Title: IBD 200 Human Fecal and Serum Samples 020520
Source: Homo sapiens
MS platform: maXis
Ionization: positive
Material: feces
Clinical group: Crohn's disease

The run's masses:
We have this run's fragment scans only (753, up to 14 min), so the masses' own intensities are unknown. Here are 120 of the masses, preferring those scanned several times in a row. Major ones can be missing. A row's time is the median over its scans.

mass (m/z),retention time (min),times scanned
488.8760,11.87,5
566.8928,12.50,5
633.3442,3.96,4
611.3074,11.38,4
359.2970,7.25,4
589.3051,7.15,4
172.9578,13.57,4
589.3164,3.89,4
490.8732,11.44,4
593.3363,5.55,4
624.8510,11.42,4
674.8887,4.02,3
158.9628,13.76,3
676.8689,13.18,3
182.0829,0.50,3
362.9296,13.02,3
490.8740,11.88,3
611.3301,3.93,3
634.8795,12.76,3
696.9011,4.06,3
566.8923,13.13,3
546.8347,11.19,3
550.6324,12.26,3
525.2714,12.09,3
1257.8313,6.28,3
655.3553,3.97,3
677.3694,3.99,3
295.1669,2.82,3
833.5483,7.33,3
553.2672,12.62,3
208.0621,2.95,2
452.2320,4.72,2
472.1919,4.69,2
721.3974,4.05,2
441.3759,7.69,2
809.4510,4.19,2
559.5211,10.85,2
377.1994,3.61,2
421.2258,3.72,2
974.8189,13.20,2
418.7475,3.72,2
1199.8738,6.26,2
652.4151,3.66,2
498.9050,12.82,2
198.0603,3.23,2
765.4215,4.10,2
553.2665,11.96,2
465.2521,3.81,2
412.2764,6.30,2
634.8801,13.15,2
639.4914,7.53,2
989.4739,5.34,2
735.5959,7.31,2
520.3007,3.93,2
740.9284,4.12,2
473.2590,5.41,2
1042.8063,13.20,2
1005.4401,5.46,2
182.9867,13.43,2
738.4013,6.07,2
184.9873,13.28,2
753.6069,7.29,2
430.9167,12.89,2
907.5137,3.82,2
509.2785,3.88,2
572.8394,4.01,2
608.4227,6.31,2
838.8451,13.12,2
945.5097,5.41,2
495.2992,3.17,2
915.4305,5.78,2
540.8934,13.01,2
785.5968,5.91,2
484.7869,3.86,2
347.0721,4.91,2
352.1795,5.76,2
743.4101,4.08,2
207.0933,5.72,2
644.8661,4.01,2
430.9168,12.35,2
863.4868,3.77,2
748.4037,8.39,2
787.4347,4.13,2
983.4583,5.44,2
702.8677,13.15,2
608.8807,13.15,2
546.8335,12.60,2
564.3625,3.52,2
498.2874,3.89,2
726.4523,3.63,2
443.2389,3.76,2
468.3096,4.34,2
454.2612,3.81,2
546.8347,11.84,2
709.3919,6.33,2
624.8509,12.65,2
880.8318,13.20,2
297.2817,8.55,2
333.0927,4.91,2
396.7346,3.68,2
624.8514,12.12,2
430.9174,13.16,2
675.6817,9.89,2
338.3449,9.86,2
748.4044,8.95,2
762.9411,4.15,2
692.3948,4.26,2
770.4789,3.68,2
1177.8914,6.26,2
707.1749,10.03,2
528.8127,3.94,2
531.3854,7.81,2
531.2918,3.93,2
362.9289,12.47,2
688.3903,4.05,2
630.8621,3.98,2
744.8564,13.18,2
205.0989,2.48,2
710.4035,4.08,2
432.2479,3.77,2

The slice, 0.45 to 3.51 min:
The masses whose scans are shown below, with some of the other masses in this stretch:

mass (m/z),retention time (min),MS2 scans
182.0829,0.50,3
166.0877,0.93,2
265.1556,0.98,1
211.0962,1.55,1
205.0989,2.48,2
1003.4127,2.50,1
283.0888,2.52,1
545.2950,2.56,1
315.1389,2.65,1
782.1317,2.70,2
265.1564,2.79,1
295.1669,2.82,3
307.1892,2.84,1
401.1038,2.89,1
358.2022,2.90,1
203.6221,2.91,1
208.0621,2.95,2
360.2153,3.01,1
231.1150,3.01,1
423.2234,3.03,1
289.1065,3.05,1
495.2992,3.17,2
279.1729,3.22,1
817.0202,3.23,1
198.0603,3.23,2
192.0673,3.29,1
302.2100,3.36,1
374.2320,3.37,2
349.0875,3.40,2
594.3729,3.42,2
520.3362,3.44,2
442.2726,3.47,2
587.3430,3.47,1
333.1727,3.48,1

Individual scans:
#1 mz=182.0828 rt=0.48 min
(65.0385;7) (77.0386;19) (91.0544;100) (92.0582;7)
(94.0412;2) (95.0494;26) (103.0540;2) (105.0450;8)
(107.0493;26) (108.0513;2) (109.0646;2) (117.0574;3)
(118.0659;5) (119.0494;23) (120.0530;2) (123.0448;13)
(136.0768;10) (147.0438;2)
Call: Marker ions: 91.0544 benzyl/tropylium. Neutral formula C9H11NO3 ([M+H]+); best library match Tyrosine, SMILES NC(Cc1ccc(O)cc1)C(=O)O. Belongs to Organic acids and derivatives / Carboxylic acids and derivatives.

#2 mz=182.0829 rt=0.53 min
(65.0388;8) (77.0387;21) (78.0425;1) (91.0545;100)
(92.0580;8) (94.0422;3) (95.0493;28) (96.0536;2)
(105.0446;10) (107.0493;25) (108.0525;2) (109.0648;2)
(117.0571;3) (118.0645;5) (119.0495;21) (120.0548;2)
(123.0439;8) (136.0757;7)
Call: Peaks explained: 95.0493 C6H7O+, 91.0545 C7H7+. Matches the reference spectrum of Tyrosine. Formula C9H11NO3, ion [M+H]+, structure NC(Cc1ccc(O)cc1)C(=O)O. Class: Carboxylic acids and derivatives.

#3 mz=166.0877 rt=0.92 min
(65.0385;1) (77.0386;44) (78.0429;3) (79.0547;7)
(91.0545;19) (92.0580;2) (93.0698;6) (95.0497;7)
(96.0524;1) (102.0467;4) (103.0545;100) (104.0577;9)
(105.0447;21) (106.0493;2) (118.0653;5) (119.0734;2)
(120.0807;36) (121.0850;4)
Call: Neutral losses: CH2O2 (formic acid (or H2O + CO)) to 120.0807, C2H5NO2 (glycine) to 91.0545. Marker ions: 120.0807 phenylalanine immonium, 91.0545 benzyl/tropylium, 77.0386 phenyl. [M+H]+ of Phenylalanine (C9H11NO2); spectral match. c1ccccc1CC(N)C(=O)O. Class: Organic acids and derivatives / Carboxylic acids and derivatives.

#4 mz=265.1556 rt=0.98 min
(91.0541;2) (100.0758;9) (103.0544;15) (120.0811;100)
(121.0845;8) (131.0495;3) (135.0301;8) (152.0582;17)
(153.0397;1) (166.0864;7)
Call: Assigned product ions: 120.0811 C8H10N+, 103.0544 C8H7+, 100.0758 C5H10NO+. Ion C14H21N2O3+, likely [M+H]+ of C14H20N2O3; structure open. Likely class: Carboxylic acids and derivatives.

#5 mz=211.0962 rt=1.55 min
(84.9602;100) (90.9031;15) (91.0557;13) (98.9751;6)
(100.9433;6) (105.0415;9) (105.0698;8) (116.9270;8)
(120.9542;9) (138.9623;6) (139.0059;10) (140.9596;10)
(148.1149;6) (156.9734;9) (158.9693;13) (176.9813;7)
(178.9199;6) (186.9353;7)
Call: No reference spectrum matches. No confident formula. By mass alone: 105.0698 C8H9+.

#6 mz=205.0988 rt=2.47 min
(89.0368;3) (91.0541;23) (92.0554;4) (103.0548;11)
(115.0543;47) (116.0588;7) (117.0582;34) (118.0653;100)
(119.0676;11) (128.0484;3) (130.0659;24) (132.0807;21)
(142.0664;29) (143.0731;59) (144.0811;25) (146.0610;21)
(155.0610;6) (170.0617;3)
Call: Assigned ions: 144.0811 C10H10N+, 142.0664 C10H8N+, 118.0653 C8H8N+, 115.0543 C9H7+. Ion C11H13N2O2+, likely [M+H]+ of C11H12N2O2; structure open. Likely class: Indoles and derivatives.
Structure candidates for C11H12N2O2 [M+H]+, most likely first:
  0.16 Tryptophan, NC(Cc1c[nH]c2ccccc12)C(=O)O
  0.84 none of these

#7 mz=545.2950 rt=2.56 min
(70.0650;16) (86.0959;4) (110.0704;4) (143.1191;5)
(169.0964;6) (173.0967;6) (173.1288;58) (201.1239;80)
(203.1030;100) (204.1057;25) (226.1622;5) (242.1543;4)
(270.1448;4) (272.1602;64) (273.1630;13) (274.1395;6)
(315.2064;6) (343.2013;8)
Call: Assigned product ions: 272.1602 C12H22N3O4+, 201.1239 C9H17N2O3+. Ion C23H41N6O9+, likely [M+H]+ of C23H40N6O9; structure open. Likely class: Polypeptides.
Structure candidates for C23H40N6O9 [M+H]+, most likely first:
  0.46 CC(NC(=O)C(NC(=O)C(N)C(C)O)C(C)C)C(=O)NC(C)C(=O)N1CCCC1C(=O)NC(CO)C(=O)O
  0.54 none of these

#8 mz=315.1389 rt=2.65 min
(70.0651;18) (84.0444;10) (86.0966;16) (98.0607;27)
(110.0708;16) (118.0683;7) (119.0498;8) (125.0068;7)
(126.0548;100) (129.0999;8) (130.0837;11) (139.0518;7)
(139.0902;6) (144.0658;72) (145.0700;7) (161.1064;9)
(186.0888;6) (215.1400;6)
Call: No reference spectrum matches. Tentative formulas, best first: C14H23N2O4S+ 0.12. By mass alone: 144.0658 C6H10NO3+, 86.0966 C5H12N+, 84.0444 C4H6NO+, 70.0651 C4H8N+. Commonly read as 86.0966 (leucine or isoleucine immonium), 70.0651 (proline immonium), though other structures fit.

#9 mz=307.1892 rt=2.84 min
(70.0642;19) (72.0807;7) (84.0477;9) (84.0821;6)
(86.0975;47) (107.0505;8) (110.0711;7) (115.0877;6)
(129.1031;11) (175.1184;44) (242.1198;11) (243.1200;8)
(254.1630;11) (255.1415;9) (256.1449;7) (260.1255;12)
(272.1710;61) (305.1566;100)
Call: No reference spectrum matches. No confident formula. By mass alone: 129.1031 C6H13N2O+, 107.0505 C7H7O+, 86.0975 C5H12N+, 72.0807 C4H10N+, 70.0642 C4H8N+. Commonly read as 86.0975 (leucine or isoleucine immonium), 70.0642 (proline immonium), though other structures fit.

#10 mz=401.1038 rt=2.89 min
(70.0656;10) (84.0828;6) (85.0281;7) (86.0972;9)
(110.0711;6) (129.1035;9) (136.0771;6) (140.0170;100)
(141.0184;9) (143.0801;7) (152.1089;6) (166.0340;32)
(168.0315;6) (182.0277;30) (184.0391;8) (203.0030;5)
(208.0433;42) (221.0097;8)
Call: Tentative composition C19H17N2O8+. A better scan would help confirm this.

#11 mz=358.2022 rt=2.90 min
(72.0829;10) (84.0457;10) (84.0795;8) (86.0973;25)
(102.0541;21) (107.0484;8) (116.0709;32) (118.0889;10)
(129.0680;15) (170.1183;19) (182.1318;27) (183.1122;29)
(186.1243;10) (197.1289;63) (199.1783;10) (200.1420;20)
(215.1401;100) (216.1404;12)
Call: Assigned ions: 215.1401 C10H19N2O3+, 197.1289 C10H17N2O2+, 183.1122 C9H15N2O2+, 116.0709 C5H10NO2+, 102.0541 C4H8NO2+, 86.0973 C5H12N+. Ion C16H28N3O6+, likely [M+H]+ of C16H27N3O6; structure open. Likely class: Carboxylic acids and derivatives.
Structure candidates for C16H27N3O6 [M+H]+, most likely first:
  0.16 Glu-Leu-Pro, CC(C)CC(NC(=O)C(N)CCC(=O)O)C(=O)N1CCCC1C(=O)O
  0.05 Glu-Ile-Pro, CCC(C)C(NC(=O)C(N)CCC(=O)O)C(=O)N1CCCC1C(=O)O
  0.79 none of these

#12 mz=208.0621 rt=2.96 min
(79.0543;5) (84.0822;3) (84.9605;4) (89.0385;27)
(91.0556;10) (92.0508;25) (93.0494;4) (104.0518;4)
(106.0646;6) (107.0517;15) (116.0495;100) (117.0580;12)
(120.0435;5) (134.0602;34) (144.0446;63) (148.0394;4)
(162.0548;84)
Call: Assigned ions: 162.0548 C9H8NO2+, 116.0495 C8H6N+. Ion C10H10NO4+, likely [M+H]+ of C10H9NO4; structure open. Likely class: Indoles and derivatives.
Structure candidates for C10H9NO4 [M+H]+, most likely first:
  0.14 2-(7-hydroxy-2-oxo-1,3-dihydroindol-3-yl)acetic acid, O=C(O)CC1C(=O)Nc2c(O)cccc21
  0.05 2-(6-hydroxy-2-oxo-1,3-dihydroindol-3-yl)acetic acid, O=C(O)CC1C(=O)Nc2cc(O)ccc21
  0.03 2-(5-hydroxy-2-oxo-1,3-dihydroindol-3-yl)acetic acid, O=C(O)CC1C(=O)Nc2ccc(O)cc21 (in silico)
  0.78 none of these

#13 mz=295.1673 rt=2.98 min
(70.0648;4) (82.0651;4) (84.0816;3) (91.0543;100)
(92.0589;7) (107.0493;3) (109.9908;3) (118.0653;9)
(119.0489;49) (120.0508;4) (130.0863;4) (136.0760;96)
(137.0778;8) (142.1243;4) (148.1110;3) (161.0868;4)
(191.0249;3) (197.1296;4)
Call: Assigned ions: 136.0760 C8H10NO+, 91.0543 C7H7+. [M+H]+ of C15H22N2O4: H-Tyr-Leu-OH, CC(C)CC(NC(=O)C(N)Cc1ccc(O)cc1)C(=O)O, or an isomer much like it. Likely class: Carboxylic acids and derivatives.
Structure candidates for C15H22N2O4 [M+H]+, most likely first:
  0.39 H-Tyr-Leu-OH, CC(C)CC(NC(=O)C(N)Cc1ccc(O)cc1)C(=O)O
  0.09 H-Tyr-Ile-OH, CCC(C)C(NC(=O)C(N)Cc1ccc(O)cc1)C(=O)O
  0.52 none of these

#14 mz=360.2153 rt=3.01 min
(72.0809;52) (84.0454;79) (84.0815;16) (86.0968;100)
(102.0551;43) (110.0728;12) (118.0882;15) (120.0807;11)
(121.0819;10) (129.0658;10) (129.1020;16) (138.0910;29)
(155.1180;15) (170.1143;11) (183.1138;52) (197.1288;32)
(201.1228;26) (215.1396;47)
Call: Fragments: 183.1138 C9H15N2O2+, 86.0968 C5H12N+, 84.0454 C4H6NO+, 72.0809 C4H10N+. [M+H]+ of C16H29N3O6; a weak lead is Glu-Val-Leu, CC(C)CC(NC(=O)C(NC(=O)C(N)CCC(=O)O)C(C)C)C(=O)O or something close to it. Likely class: Polypeptides.

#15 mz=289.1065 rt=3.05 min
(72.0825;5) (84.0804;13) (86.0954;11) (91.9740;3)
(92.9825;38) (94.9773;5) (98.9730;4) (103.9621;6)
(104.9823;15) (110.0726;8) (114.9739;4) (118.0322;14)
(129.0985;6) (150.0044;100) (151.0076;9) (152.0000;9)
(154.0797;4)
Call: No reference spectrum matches. Tentative formulas, best first: C12H21N2O2S2+ 0.09. By mass alone: 84.0804 C5H10N+.

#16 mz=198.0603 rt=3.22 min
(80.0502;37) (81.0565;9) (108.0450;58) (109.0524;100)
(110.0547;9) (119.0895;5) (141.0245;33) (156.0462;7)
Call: Fragments: 108.0450 C6H6NO+, 80.0502 C5H6N+. Composition C9H12NO2S+; not identified further.

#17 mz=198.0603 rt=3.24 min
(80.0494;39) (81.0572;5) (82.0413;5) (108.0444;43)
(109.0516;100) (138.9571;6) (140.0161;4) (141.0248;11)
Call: Fragments: 108.0444 C6H6NO+, 80.0494 C5H6N+. Ion C9H12NO2S+, likely [M+H]+ of C9H11NO2S; structure open.
Structure candidates for C9H11NO2S [M+H]+, most likely first:
  0.36 N-(4-hydroxy-3-methylsulfanylphenyl)acetamide, CSc1cc(NC(C)=O)ccc1O
  0.09 N-(3-hydroxy-4-methylsulfanylphenyl)acetamide, CSc1ccc(NC(C)=O)cc1O
  0.55 none of these

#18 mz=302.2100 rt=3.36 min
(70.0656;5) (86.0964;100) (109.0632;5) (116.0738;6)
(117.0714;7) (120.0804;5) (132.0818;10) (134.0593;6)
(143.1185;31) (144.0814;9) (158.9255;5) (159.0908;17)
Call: Fragments: 143.1185 C7H15N2O+, 86.0964 C5H12N+. Ion C14H28N3O4+, likely [M+H]+ of C14H27N3O4; structure open.
Structure candidates for C14H27N3O4 [M+H]+, most likely first:
  0.13 CC(C)CC(N)C(=O)NCC(=O)NC(CC(C)C)C(=O)O
  0.08 Leu-Gly-Ile, CCC(C)C(NC(=O)CNC(=O)C(N)CC(C)C)C(=O)O
  0.07 Ile-Gly-Leu, CCC(C)C(N)C(=O)NCC(=O)NC(CC(C)C)C(=O)O
  0.05 Ile-Gly-Ile, CCC(C)C(N)C(=O)NCC(=O)NC(C(=O)O)C(C)CC
  0.67 none of these

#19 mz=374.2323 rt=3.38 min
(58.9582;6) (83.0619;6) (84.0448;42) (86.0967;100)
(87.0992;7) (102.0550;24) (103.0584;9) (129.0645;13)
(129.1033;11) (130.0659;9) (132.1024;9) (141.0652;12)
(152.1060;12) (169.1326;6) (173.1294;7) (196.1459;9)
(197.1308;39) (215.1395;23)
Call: Fragment formulas: 86.0967 C5H12N+, 84.0448 C4H6NO+. Ion C17H32N3O6+, likely [M+H]+ of C17H31N3O6; structure open.
Structure candidates for C17H31N3O6 [M+H]+, most likely first:
  0.15 Leu-Glu-Ile, CCC(C)C(NC(=O)C(CCC(=O)O)NC(=O)C(N)CC(C)C)C(=O)O
  0.14 Glu-Ile-Leu, CCC(C)C(NC(=O)C(N)CCC(=O)O)C(=O)NC(CC(C)C)C(=O)O
  0.08 Ile-Glu-Ile, CCC(C)C(N)C(=O)NC(CCC(=O)O)C(=O)NC(C(=O)O)C(C)CC
  0.06 Glu-Leu-Ile, CCC(C)C(NC(=O)C(CC(C)C)NC(=O)C(N)CCC(=O)O)C(=O)O
  0.57 none of these

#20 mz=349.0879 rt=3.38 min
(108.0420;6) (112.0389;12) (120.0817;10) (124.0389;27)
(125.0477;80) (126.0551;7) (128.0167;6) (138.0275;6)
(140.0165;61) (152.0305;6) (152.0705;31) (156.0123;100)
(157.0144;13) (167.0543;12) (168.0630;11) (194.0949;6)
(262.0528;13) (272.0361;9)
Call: Fragment formulas: 156.0123 C6H6NO2S+, 140.0165 C6H6NOS+. Ion C16H17N2O5S+, likely [M+H]+ of C16H16N2O5S; structure open.

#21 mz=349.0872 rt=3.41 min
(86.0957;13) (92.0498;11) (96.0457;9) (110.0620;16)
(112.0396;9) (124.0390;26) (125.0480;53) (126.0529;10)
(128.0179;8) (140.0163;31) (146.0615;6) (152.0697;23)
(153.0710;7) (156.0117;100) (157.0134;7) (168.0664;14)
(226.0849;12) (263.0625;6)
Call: Fragment formulas: 168.0664 C8H10NO3+, 156.0117 C6H6NO2S+, 140.0163 C6H6NOS+, 124.0390 C6H6NO2+. Ion C16H17N2O5S+, likely [M+H]+ of C16H16N2O5S; structure open.

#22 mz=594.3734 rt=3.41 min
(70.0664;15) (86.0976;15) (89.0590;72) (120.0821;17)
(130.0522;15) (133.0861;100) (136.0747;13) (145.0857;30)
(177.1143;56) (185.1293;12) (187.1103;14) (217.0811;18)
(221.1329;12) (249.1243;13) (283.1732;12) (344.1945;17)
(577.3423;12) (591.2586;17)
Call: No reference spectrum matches. No confident formula. Neutral losses: NH3 to 577.3423. By mass alone: 120.0821 C8H10N+, 89.0590 C4H9O2+, 86.0976 C5H12N+, 70.0664 C4H8N+. Commonly read as 120.0821 (phenylalanine immonium), 89.0590 (polyethylene glycol unit), though other structures fit.

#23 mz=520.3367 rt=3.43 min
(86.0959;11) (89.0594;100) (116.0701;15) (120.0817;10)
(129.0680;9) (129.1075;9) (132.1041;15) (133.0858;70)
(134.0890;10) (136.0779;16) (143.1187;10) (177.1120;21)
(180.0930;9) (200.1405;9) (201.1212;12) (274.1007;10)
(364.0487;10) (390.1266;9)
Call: Likely undecaethylene glycol, OCCOCCOCCOCCOCCOCCOCCOCCOCCOCCOCCO (C22H46O12, [M+NH4]+). Likely class: Organooxygen compounds.
Structure candidates for C22H46O12 [M+NH4]+, most likely first:
  0.89 undecaethylene glycol, OCCOCCOCCOCCOCCOCCOCCOCCOCCOCCOCCO
  0.11 none of these

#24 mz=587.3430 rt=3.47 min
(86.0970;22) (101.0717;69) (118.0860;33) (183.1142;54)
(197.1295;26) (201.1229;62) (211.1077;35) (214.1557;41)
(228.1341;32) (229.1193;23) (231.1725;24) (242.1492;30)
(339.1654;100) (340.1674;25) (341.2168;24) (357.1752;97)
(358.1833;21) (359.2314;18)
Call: Ion C26H47N6O9+, likely [M+H]+ of C26H46N6O9; structure open. Likely class: Carboxylic acids and derivatives.

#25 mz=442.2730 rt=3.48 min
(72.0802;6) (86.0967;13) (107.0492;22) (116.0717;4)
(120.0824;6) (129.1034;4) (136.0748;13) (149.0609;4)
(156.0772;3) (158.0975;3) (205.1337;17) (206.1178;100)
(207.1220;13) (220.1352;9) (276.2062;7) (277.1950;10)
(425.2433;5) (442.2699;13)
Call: Assigned ions: 206.1178 C12H16NO2+, 107.0492 C7H7O+. Ion C25H36N3O4+, likely [M+H]+ of C25H35N3O4; structure open. Likely class: Phenols.
Structure candidates for C25H35N3O4 [M+H]+, most likely first:
  0.09 O=C(CCc1ccc(O)cc1)NCCCCNCCCNC(=O)CCc1ccc(O)cc1 (in silico)
  0.08 NCCCCN(CCCNC(=O)CCc1ccc(O)cc1)C(=O)CCc1ccc(O)cc1 (in silico)
  0.83 none of these

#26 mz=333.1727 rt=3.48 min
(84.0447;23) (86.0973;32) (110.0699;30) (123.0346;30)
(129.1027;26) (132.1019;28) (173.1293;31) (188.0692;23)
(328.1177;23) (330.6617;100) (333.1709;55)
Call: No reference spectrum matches. No confident formula. By mass alone: 86.0973 C5H12N+, 84.0447 C4H6NO+. Commonly read as 86.0973 (leucine or isoleucine immonium), 84.0447 (glutamate or glutamine fragment), though other structures fit.

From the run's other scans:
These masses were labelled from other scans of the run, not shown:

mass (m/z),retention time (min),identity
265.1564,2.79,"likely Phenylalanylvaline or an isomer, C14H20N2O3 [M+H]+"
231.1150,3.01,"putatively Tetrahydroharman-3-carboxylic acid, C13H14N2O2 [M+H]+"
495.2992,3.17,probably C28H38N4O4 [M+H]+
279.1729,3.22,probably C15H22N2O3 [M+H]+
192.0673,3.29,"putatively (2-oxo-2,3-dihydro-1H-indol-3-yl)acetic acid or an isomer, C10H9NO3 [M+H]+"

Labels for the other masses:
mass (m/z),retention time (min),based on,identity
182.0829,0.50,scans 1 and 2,"putatively Tyrosine, C9H11NO3 [M+H]+"
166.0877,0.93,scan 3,"putatively Phenylalanine, C9H11NO2 [M+H]+"
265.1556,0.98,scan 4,probably C14H20N2O3 [M+H]+
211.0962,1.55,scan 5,unknown
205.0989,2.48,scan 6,probably C11H12N2O2 [M+H]+
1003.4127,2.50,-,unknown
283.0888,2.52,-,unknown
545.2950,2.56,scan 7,probably C23H40N6O9 [M+H]+
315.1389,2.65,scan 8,unknown
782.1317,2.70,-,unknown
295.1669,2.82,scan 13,"H-Tyr-Leu-OH or an isomer, C15H22N2O4 [M+H]+"
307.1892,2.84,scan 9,unknown
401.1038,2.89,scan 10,tentatively C19H17N2O8+
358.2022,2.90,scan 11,probably C16H27N3O6 [M+H]+
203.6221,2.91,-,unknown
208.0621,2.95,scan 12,probably C10H9NO4 [M+H]+
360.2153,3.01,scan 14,"tentatively Glu-Val-Leu or an isomer, C16H29N3O6 [M+H]+"
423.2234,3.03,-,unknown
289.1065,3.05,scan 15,unknown
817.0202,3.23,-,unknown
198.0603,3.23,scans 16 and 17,probably C9H11NO2S [M+H]+
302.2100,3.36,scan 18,probably C14H27N3O4 [M+H]+
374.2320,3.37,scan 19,probably C17H31N3O6 [M+H]+
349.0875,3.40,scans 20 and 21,probably C16H16N2O5S [M+H]+
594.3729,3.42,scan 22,unknown
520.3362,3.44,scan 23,"likely undecaethylene glycol, C22H46O12 [M+NH4]+, usually a lab contaminant"
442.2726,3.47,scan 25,probably C25H35N3O4 [M+H]+
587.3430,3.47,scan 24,probably C26H46N6O9 [M+H]+
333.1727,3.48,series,"likely a PEG-type polymer or detergent, one of a series 44.026 Da apart in neutral mass"